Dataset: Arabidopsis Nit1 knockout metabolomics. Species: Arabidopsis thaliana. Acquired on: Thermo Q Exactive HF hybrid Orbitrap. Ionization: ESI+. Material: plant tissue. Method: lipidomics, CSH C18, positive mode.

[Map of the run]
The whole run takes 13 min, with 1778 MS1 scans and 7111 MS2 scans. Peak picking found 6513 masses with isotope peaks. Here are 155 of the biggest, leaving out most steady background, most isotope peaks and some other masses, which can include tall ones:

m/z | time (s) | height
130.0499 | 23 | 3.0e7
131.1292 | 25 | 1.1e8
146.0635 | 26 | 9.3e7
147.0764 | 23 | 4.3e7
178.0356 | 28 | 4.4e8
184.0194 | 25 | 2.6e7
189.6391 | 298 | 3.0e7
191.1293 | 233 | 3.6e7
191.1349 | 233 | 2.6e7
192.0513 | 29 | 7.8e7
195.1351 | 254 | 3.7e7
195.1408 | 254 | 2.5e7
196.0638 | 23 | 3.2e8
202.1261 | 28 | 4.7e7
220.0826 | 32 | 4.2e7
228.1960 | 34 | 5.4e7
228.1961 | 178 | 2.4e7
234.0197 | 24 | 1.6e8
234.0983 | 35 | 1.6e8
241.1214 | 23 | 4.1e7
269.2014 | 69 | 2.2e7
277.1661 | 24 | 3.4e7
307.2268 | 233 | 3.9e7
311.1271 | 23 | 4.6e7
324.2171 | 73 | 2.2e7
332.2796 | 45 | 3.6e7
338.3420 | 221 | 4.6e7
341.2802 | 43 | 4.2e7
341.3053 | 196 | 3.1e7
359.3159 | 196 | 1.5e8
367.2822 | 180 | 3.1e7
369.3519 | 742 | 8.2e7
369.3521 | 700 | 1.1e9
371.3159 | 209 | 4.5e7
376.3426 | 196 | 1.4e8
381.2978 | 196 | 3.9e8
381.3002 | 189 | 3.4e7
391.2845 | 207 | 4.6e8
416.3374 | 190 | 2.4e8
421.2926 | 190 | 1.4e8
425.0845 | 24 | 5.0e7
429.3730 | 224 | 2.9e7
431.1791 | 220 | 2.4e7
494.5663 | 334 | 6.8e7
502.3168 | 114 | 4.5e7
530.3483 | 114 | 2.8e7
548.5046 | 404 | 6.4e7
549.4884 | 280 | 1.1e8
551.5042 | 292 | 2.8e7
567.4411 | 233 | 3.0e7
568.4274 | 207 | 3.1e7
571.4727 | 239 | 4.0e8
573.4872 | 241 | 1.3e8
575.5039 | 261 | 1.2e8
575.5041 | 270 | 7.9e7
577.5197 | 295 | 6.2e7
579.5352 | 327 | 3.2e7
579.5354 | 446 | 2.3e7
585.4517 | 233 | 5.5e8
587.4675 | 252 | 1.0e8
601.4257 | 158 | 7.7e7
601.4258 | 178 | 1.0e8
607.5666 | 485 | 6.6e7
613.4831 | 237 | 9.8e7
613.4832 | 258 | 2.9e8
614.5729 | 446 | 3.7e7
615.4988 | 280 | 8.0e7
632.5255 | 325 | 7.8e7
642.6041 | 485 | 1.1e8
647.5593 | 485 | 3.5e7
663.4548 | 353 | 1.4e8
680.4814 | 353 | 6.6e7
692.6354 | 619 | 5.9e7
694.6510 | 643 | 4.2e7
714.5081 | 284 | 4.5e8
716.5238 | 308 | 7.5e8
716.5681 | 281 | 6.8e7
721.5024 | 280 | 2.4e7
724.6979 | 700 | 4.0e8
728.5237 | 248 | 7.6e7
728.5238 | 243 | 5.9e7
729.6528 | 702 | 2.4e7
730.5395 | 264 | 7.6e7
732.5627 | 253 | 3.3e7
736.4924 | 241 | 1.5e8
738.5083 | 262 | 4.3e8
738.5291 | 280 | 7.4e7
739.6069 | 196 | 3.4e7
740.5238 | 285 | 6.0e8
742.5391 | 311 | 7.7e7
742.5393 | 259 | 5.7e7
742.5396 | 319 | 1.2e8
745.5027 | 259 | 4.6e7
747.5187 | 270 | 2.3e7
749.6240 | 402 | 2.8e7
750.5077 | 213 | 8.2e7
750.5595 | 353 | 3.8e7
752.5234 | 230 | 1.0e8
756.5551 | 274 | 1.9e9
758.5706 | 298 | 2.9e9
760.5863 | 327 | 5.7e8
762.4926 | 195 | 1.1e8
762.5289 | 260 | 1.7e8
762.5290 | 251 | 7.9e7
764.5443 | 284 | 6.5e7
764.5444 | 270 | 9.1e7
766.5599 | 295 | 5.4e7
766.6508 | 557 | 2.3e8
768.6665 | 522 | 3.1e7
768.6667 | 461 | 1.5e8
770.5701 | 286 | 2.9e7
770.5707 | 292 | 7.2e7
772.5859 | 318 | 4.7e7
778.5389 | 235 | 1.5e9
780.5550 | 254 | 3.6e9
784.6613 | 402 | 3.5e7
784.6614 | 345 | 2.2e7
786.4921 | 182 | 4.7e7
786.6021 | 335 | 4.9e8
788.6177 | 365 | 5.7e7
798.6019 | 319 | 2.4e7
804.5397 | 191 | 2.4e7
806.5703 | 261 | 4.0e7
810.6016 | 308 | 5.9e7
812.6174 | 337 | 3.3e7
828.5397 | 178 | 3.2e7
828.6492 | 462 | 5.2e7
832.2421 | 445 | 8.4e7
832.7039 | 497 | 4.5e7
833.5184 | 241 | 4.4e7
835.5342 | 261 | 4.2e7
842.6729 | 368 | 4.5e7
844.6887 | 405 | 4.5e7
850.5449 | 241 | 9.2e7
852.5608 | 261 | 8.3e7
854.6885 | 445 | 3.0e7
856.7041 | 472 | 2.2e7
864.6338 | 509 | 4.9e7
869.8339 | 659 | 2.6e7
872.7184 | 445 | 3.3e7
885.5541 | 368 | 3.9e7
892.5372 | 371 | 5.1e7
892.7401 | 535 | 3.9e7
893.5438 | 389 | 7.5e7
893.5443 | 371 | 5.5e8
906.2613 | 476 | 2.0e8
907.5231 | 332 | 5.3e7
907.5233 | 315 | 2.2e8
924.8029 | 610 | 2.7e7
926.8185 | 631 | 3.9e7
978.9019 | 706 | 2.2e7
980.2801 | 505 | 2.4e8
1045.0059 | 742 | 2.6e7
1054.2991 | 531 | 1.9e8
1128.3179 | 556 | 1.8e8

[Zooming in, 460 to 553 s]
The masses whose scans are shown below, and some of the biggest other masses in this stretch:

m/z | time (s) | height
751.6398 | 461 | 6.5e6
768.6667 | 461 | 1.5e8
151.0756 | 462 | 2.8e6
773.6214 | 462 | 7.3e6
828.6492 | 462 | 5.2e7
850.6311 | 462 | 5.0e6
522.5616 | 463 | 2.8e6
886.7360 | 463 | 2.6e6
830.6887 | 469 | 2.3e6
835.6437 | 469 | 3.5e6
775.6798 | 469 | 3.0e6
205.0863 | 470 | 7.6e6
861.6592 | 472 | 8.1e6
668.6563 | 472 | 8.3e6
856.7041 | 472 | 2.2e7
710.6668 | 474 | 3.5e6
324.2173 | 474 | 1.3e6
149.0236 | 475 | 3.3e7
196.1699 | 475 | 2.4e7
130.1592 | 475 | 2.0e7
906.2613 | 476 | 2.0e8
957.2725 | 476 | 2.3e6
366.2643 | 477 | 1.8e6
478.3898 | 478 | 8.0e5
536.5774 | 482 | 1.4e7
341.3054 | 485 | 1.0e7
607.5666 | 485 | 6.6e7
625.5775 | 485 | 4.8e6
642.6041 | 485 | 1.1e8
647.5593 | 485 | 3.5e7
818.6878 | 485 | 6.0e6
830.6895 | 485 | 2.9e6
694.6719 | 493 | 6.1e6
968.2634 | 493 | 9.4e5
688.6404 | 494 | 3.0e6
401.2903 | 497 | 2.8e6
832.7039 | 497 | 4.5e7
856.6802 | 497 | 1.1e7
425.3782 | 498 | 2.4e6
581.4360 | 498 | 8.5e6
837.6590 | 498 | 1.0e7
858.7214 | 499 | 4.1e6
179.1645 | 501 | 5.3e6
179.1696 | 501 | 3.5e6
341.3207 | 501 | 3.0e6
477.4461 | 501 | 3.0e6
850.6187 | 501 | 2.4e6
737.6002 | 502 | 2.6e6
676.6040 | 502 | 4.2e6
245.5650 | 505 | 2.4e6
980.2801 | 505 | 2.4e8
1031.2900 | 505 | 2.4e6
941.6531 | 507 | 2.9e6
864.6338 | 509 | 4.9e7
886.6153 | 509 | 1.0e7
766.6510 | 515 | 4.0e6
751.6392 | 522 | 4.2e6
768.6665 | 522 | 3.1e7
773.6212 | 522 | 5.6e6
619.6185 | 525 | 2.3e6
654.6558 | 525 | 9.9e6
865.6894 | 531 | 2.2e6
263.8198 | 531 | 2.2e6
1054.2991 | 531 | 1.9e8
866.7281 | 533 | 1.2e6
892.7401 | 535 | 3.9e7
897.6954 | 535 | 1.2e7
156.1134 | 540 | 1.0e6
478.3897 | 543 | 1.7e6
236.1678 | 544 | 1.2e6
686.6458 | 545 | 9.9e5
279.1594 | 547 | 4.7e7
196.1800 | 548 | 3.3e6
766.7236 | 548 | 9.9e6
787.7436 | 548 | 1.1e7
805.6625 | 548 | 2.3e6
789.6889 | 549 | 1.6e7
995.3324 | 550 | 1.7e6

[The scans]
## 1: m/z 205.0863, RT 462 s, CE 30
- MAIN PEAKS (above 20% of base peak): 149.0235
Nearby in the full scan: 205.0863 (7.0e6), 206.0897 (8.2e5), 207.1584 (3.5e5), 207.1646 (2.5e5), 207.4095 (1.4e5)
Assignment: Ion formula C12H13O3+; adduct and structure open. Confidence 0.97.
Peak assignments: 149.0235 C8H5O3+

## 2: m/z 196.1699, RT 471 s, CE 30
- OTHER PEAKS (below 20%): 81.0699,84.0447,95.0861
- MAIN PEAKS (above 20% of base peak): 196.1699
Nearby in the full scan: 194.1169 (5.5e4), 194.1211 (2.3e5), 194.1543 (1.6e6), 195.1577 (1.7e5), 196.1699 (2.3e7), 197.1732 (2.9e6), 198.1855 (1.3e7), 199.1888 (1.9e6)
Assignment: Ion formula C12H22NO+; adduct and structure open. Confidence 1.00.
Peak assignments: 196.1699 precursor; 95.0861 C7H11+; 84.0447 C4H6NO+; 81.0699 C6H9+

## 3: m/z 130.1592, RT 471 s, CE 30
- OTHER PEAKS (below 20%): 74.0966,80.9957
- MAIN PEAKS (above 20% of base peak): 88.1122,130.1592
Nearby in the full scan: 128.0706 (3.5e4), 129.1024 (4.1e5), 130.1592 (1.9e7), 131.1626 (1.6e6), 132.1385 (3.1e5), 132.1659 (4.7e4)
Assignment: Ion formula C8H20N+; adduct and structure open. Confidence 1.00. Likely class: Organonitrogen compounds.
Peak assignments: 130.1592 precursor; 88.1122 C5H14N+; 74.0966 C4H12N+

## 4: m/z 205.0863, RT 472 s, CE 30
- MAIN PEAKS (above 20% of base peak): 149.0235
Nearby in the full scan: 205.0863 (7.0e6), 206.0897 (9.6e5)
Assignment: Ion formula C12H13O3+; adduct and structure open. May be an in-source fragment. Confidence 0.97.
Peak assignments: 149.0235 C8H5O3+

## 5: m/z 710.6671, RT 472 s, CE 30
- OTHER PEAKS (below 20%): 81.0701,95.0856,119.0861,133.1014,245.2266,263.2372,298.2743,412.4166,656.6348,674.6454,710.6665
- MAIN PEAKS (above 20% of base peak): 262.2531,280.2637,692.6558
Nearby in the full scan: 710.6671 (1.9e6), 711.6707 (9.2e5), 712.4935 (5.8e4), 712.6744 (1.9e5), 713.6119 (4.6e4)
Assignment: Ion C44H88NO5+, likely [M+H]+ of C44H87NO5; structure open. Confidence 0.99. Likely class: Sphingolipids.
Peak assignments: 710.6665 precursor; 692.6558 C44H86NO4+; 674.6454 C44H84NO3+; 656.6348 C44H82NO2+; 412.4166 C26H54NO2+; 298.2743 C18H36NO2+; 280.2637 C18H34NO+; 263.2372 C18H31O+; 262.2531 C18H32N+; 245.2266 C18H29+; 133.1014 C10H13+; 119.0861 C9H11+; 95.0856 C7H11+; 81.0701 C6H9+

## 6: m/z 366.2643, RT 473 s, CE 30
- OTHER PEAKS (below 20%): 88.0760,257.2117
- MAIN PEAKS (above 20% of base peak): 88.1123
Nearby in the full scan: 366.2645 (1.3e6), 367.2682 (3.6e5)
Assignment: Tentative composition C21H36NO4+. Confidence 0.74.
Peak assignments: 88.1123 C5H14N+; 88.0760 C4H10NO+

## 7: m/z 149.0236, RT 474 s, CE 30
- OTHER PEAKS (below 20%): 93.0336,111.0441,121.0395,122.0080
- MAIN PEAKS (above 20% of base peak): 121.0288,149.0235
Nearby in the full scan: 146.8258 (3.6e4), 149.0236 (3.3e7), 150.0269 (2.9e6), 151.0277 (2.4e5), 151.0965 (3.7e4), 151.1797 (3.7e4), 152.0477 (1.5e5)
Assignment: Ion formula C8H5O3+; adduct and structure open. Confidence 1.00.
Peak assignments: 149.0235 precursor; 121.0288 C7H5O2+; 93.0336 C6H5O+

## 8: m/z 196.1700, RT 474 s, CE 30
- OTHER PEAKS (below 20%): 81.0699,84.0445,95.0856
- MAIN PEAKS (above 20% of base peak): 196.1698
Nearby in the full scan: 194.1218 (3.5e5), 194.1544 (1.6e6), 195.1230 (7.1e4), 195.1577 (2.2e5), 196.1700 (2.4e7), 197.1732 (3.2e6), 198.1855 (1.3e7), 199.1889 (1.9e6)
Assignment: Ion formula C12H22NO+; adduct and structure open. Confidence 1.00.
Peak assignments: 196.1698 precursor; 95.0856 C7H11+; 84.0445 C4H6NO+; 81.0699 C6H9+

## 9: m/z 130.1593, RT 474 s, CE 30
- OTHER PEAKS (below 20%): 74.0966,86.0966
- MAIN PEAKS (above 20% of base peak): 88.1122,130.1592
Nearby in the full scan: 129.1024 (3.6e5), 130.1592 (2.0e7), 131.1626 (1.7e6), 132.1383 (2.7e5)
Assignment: Ion formula C8H20N+; adduct and structure open. Confidence 1.00. Likely class: Organonitrogen compounds.
Peak assignments: 130.1592 precursor; 88.1122 C5H14N+; 74.0966 C4H12N+

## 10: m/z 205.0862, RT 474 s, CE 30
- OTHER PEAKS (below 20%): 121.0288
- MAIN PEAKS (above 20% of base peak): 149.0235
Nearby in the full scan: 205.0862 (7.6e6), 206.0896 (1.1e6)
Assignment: Ion formula C12H13O3+; adduct and structure open. May be an in-source fragment. Confidence 1.00.
Peak assignments: 149.0235 C8H5O3+

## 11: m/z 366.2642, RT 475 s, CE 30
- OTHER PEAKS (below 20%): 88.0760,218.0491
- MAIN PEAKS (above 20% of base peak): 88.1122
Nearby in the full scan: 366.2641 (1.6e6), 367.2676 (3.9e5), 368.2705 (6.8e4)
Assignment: Tentative composition C21H36NO4+. Confidence 0.77.
Peak assignments: 88.1122 C5H14N+; 88.0760 C4H10NO+

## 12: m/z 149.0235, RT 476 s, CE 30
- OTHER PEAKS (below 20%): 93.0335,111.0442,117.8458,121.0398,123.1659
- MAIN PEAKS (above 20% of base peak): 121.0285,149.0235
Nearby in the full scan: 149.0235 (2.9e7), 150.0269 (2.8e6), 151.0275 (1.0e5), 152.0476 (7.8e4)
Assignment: Ion formula C8H5O3+; adduct and structure open. Confidence 1.00.
Peak assignments: 149.0235 precursor; 121.0285 C7H5O2+; 93.0335 C6H5O+

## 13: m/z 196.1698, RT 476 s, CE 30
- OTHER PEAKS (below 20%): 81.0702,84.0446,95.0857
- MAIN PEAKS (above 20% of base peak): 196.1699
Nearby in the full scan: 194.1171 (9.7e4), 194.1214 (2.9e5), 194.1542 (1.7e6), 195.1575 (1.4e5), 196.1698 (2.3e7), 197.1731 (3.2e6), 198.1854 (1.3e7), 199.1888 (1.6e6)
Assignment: Ion formula C12H22NO+; adduct and structure open. Confidence 1.00.
Peak assignments: 196.1699 precursor; 95.0857 C7H11+; 84.0446 C4H6NO+; 81.0702 C6H9+

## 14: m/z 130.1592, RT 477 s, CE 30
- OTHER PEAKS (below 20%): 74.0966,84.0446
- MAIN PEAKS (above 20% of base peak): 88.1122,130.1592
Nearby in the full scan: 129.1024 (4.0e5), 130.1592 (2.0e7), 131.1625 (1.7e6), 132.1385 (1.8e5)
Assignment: Ion formula C8H20N+; adduct and structure open. Confidence 1.00. Likely class: Organonitrogen compounds.
Peak assignments: 130.1592 precursor; 88.1122 C5H14N+; 74.0966 C4H12N+

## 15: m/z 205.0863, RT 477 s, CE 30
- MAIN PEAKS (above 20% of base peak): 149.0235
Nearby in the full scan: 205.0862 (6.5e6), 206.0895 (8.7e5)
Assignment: Ion formula C12H13O3+; adduct and structure open. May be an in-source fragment. Confidence 0.97.
Peak assignments: 149.0235 C8H5O3+

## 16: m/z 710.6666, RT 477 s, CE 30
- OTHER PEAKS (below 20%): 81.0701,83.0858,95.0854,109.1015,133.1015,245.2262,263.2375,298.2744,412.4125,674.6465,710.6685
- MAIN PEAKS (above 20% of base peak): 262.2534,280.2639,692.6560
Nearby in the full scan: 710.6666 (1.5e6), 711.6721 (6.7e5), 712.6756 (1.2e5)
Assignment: Ion C44H88NO5+, likely [M+H]+ of C44H87NO5; structure open. Confidence 0.99. Likely class: Sphingolipids.
Peak assignments: 710.6685 precursor; 692.6560 C44H86NO4+; 674.6465 C44H84NO3+; 298.2744 C18H36NO2+; 280.2639 C18H34NO+; 263.2375 C18H31O+; 262.2534 C18H32N+; 245.2262 C18H29+; 133.1015 C10H13+; 109.1015 C8H13+; 95.0854 C7H11+; 83.0858 C6H11+; 81.0701 C6H9+

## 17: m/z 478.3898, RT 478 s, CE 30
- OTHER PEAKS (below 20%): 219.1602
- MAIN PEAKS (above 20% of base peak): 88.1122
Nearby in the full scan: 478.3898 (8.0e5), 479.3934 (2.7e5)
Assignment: Ion formula C29H52NO4+; adduct and structure open. Confidence 0.93. Likely class: Steroids and steroid derivatives.
Peak assignments: 88.1122 C5H14N+

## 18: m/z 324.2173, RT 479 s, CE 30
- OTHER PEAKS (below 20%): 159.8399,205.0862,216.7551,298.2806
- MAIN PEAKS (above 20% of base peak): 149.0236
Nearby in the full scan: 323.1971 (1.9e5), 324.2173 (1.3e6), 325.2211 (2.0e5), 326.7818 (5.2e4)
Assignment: Ion formula C18H30NO4+; adduct and structure open. Confidence 0.92. Likely class: Benzene and substituted derivatives.
Peak assignments: 149.0236 C8H5O3+

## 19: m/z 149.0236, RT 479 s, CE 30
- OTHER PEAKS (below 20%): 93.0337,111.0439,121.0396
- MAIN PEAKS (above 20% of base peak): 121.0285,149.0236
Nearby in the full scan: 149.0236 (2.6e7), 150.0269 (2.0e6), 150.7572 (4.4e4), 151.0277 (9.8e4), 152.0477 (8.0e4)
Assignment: Ion formula C8H5O3+; adduct and structure open. Confidence 1.00.
Peak assignments: 149.0236 precursor; 121.0285 C7H5O2+; 93.0337 C6H5O+

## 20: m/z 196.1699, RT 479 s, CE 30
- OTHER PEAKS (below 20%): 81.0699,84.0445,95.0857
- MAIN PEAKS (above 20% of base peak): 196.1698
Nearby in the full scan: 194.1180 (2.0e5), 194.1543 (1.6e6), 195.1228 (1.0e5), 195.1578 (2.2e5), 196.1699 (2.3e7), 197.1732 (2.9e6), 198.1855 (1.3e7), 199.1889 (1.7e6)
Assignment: Ion formula C12H22NO+; adduct and structure open. Confidence 1.00.
Peak assignments: 196.1698 precursor; 95.0857 C7H11+; 84.0445 C4H6NO+; 81.0699 C6H9+

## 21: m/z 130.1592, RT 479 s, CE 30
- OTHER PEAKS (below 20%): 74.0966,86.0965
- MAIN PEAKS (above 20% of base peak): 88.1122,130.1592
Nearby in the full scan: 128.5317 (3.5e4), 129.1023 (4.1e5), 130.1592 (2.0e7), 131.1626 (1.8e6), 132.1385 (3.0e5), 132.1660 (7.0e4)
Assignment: Ion formula C8H20N+; adduct and structure open. Confidence 1.00. Likely class: Organonitrogen compounds.
Peak assignments: 130.1592 precursor; 88.1122 C5H14N+; 74.0966 C4H12N+

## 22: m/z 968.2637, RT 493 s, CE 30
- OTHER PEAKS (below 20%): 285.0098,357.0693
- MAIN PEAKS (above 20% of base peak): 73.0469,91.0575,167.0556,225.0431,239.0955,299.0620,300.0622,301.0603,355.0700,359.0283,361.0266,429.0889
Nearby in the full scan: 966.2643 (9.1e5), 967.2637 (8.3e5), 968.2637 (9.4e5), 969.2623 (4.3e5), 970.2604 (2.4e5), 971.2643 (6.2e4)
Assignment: Likely siloxane background ion. Confidence 0.95.

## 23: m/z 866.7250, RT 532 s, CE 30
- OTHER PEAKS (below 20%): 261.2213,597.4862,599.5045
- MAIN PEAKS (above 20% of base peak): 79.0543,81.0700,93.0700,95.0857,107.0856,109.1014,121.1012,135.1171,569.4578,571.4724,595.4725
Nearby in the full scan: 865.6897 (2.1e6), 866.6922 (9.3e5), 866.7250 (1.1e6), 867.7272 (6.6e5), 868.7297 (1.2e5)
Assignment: triacylglycerol; TG 52:7; C55H92O6; [M+NH4]+.
Peak assignments: 599.5045 C39H67O4+; 595.4725 C39H63O4+; 571.4724 C37H63O4+; 569.4578 C37H61O4+; 261.2213 C18H29O+; 135.1171 C10H15+; 121.1012 C9H13+; 109.1014 C8H13+; 107.0856 C8H11+; 95.0857 C7H11+; 93.0700 C7H9+; 81.0700 C6H9+; 79.0543 C6H7+

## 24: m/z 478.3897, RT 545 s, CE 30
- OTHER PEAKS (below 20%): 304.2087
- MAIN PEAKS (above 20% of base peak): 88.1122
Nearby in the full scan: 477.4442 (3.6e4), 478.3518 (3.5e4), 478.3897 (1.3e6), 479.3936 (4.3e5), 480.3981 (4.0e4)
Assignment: Ion formula C29H52NO4+; adduct and structure open. Confidence 0.93. Likely class: Steroids and steroid derivatives.
Peak assignments: 88.1122 C5H14N+

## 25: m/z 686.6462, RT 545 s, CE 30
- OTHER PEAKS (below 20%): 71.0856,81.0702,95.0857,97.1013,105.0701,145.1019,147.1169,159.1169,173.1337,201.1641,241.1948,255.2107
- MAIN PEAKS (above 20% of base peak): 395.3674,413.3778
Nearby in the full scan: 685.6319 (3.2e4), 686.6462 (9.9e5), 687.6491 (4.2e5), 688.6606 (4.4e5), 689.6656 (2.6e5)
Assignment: Ion C45H84NO3+, likely [M+NH4]+ of C45H80O3; structure open. Confidence 0.98. Likely class: Steroids and steroid derivatives.
Peak assignments: 413.3778 C29H49O+; 255.2107 C19H27+; 241.1948 C18H25+; 201.1641 C15H21+; 159.1169 C12H15+; 147.1169 C11H15+; 145.1019 C11H13+; 105.0701 C8H9+; 97.1013 C7H13+; 95.0857 C7H11+; 81.0702 C6H9+; 71.0856 C5H11+

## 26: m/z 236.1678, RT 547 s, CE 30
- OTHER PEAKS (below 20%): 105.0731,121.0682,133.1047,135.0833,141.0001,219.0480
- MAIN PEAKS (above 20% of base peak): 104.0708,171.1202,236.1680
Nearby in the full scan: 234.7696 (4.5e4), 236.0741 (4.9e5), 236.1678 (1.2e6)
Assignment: Tentative formulas, best first: C11H26NO2S+, score 0.59. The first would be C11H25NO2S as [M+H]+. Under C11H26NO2S+: peaks explained: 171.1202 C10H19S+, 135.0833 C6H15OS+, 133.1047 C7H17S+, 104.0708 C4H10NO2+.

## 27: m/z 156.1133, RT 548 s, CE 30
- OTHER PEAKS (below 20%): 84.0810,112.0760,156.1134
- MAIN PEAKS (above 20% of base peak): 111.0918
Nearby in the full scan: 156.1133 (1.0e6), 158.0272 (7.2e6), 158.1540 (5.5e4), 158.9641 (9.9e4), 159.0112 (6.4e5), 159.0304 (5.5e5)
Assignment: Ion C7H14N3O+, likely [M+H]+ of C7H13N3O; structure open. Confidence 0.71. Likely class: Carboxylic acids and derivatives.
Peak assignments: 156.1134 precursor; 112.0760 C6H10NO+; 111.0918 C6H11N2+; 84.0810 C5H10N+

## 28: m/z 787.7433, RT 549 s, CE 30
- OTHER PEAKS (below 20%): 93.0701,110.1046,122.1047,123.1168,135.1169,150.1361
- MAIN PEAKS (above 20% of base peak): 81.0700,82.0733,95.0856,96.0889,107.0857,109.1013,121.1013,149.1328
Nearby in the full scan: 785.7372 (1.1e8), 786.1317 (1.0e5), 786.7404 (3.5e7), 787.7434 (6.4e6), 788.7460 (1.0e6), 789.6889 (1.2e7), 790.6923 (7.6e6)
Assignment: Small ions: 149.1328 C11H17+, 135.1169 C10H15+, 123.1168 C9H15+, 121.1013 C9H13+, 109.1013 C8H13+, 107.0857 C8H11+, 95.0856 C7H11+, 93.0701 C7H9+, 81.0700 C6H9+.

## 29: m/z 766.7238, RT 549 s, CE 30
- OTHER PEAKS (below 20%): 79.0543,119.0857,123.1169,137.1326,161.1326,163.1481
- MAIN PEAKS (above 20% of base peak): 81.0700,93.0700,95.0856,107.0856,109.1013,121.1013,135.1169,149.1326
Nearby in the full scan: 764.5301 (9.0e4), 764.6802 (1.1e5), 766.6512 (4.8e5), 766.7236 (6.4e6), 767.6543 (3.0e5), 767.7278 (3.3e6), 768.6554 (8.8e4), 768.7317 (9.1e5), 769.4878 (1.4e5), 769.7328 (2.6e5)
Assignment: Small ions: 163.1481 C12H19+, 161.1326 C12H17+, 149.1326 C11H17+, 137.1326 C10H17+, 135.1169 C10H15+, 123.1169 C9H15+, 121.1013 C9H13+, 119.0857 C9H11+, 109.1013 C8H13+, 107.0856 C8H11+, 95.0856 C7H11+, 93.0700 C7H9+, 81.0700 C6H9+, 79.0543 C6H7+.

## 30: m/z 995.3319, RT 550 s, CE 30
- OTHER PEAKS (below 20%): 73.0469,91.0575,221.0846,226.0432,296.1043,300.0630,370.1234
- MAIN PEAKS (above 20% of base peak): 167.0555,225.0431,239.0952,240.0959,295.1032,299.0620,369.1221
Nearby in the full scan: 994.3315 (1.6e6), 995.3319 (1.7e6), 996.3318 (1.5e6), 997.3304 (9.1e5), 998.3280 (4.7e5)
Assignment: Likely siloxane background ion. Confidence 0.95.

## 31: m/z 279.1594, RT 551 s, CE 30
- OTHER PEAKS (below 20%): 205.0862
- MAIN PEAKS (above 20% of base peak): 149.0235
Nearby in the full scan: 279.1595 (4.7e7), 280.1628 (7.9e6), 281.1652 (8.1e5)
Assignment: Tentatively Dibutyl phthalate, CCCCOC(=O)c1ccccc1C(=O)OCCCC or a related isomer (C16H22O4, [M+H]+). Confidence 0.62. Likely class: Benzene and substituted derivatives.
Ranked candidates for C16H22O4 [M+H]+: Dibutyl phthalate, CCCCOC(=O)c1ccccc1C(=O)OCCCC (44%); Diisobutyl phthalate, CC(C)COC(=O)c1ccccc1C(=O)OCC(C)C (6%); Octyl hydrogen phthalate, CCCCCCCCOC(=O)c1ccccc1C(=O)O (5%); something else (45%)
Peak assignments: 149.0235 C8H5O3+

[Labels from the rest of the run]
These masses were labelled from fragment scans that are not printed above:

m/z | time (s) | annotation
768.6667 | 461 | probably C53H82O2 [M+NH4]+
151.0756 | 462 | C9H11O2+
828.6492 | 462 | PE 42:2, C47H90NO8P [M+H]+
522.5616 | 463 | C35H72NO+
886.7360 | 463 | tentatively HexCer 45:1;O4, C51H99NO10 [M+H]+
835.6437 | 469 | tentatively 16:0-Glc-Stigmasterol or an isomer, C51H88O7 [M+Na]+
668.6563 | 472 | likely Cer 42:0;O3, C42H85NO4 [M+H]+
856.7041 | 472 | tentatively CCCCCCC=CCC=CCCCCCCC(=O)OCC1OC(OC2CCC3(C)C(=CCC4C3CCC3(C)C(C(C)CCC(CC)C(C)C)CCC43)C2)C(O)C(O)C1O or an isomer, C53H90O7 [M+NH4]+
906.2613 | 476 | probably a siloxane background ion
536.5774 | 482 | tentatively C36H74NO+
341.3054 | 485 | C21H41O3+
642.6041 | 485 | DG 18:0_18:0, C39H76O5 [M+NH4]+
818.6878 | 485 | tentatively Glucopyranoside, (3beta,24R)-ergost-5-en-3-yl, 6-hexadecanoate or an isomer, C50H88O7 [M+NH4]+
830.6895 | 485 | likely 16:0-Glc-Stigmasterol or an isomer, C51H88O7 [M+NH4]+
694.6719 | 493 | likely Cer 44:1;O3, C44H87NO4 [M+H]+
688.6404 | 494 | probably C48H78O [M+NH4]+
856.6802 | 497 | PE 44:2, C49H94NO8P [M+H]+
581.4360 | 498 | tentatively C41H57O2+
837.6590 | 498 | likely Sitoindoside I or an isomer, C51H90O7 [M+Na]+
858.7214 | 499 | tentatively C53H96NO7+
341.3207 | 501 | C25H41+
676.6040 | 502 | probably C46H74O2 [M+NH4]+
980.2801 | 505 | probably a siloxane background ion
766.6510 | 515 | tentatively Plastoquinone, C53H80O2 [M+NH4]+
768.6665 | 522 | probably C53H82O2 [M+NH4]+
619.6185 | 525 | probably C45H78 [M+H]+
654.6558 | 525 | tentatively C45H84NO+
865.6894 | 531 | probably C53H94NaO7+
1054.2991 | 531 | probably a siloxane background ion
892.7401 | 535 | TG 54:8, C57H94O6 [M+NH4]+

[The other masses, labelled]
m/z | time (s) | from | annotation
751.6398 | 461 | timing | probably [M+H]+ of the molecule that gives 768.6667 (C53H82O2)
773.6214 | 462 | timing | probably [M+Na]+ of the molecule that gives 768.6667 (C53H82O2)
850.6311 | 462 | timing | probably [M+Na]+ of the molecule that gives 828.6492 (PE 42:2)
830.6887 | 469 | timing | probably [M+NH4]+ of the molecule that gives 835.6437 (tentatively 16:0-Glc-Stigmasterol or an isomer)
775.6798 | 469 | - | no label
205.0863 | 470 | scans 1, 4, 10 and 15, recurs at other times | C12H13O3+ (perhaps background, or a peak's tail)
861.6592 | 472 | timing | probably [M+Na]+ of the molecule that gives 856.7041 (C53H90O7)
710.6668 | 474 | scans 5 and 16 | probably C44H87NO5 [M+H]+
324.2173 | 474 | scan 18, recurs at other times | C18H30NO4+ (perhaps background, or a peak's tail)
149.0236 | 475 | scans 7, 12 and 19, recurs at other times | C8H5O3+ (perhaps background, or a peak's tail)
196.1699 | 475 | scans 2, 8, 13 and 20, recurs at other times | C12H22NO+ (perhaps background, or a peak's tail)
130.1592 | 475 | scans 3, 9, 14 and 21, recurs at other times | C8H20N+ (perhaps background, or a peak's tail)
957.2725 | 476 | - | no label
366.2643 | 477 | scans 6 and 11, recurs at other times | tentatively C21H36NO4+ (perhaps background, or a peak's tail)
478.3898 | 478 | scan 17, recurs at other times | C29H52NO4+ (perhaps background, or a peak's tail)
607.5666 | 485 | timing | probably [M+H-H2O]+ of the molecule that gives 642.6041 (DG 18:0_18:0)
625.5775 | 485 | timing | probably [M+H]+ of the molecule that gives 642.6041 (DG 18:0_18:0)
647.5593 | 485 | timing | probably [M+Na]+ of the molecule that gives 642.6041 (DG 18:0_18:0)
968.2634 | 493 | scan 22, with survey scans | probably an isotope peak of 966.2640
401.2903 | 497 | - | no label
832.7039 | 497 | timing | probably [M+NH4]+ of the molecule that gives 837.6590 (likely Sitoindoside I or an isomer)
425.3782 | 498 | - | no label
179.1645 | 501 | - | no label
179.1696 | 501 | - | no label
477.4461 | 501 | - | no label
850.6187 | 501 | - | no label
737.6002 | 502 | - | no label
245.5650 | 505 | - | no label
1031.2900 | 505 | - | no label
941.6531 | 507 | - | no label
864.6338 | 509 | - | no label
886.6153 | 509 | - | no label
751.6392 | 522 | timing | probably [M+H]+ of the molecule that gives 768.6665 (C53H82O2)
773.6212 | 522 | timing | probably [M+Na]+ of the molecule that gives 768.6665 (C53H82O2)
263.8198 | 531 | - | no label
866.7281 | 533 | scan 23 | TG 52:7, C55H92O6 [M+NH4]+
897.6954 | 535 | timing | probably [M+Na]+ of the molecule that gives 892.7401 (TG 54:8)
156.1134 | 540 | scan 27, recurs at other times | probably C7H13N3O [M+H]+ (perhaps background, or a peak's tail)
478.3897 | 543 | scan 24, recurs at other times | C29H52NO4+ (perhaps background, or a peak's tail)
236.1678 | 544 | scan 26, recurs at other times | no label (perhaps background, or a peak's tail)
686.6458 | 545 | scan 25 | probably C45H80O3 [M+NH4]+
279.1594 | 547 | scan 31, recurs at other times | tentatively Dibutyl phthalate or an isomer, C16H22O4 [M+H]+, usually a lab contaminant (perhaps background, or a peak's tail)
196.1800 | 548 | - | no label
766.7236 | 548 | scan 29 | no label
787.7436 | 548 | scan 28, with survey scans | probably an isotope peak of 784.7345
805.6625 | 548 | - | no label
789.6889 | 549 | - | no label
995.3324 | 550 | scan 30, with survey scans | probably an isotope peak of 994.3312

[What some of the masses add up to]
- At 461 s, 3 masses probably come from one molecule, C53H82O2: 768.6667 [M+NH4]+, 751.6398 [M+H]+ and 773.6214 [M+Na]+.
- At 462 s, 2 masses probably come from one molecule, PE 42:2 (C47H90NO8P): 828.6492 [M+H]+ and 850.6311 [M+Na]+.
- At 469 s, 2 masses probably come from one molecule, tentatively 16:0-Glc-Stigmasterol or an isomer (C51H88O7): 835.6437 [M+Na]+ and 830.6887 [M+NH4]+.
- At 472 s, 2 masses probably come from one molecule, tentatively CCCCCCC=CCC=CCCCCCCC(=O)OCC1OC(OC2CCC3(C)C(=CCC4C3CCC3(C)C(C(C)CCC(CC)C(C)C)CCC43)C2)C(O)C(O)C1O or an isomer (C53H90O7): 856.7041 [M+NH4]+ and 861.6592 [M+Na]+.
- At 485 s, 4 masses probably come from one molecule, DG 18:0_18:0 (C39H76O5): 642.6041 [M+NH4]+, 625.5775 [M+H]+, 647.5593 [M+Na]+ and 607.5666 [M+H-H2O]+.
- At 498 s, 2 masses probably come from one molecule, likely Sitoindoside I or an isomer (C51H90O7): 837.6590 [M+Na]+ and 832.7039 [M+NH4]+.
- At 522 s, 3 masses probably come from one molecule, C53H82O2: 768.6665 [M+NH4]+, 751.6392 [M+H]+ and 773.6212 [M+Na]+.
- At 535 s, 2 masses probably come from one molecule, TG 54:8 (C57H94O6): 892.7401 [M+NH4]+ and 897.6954 [M+Na]+.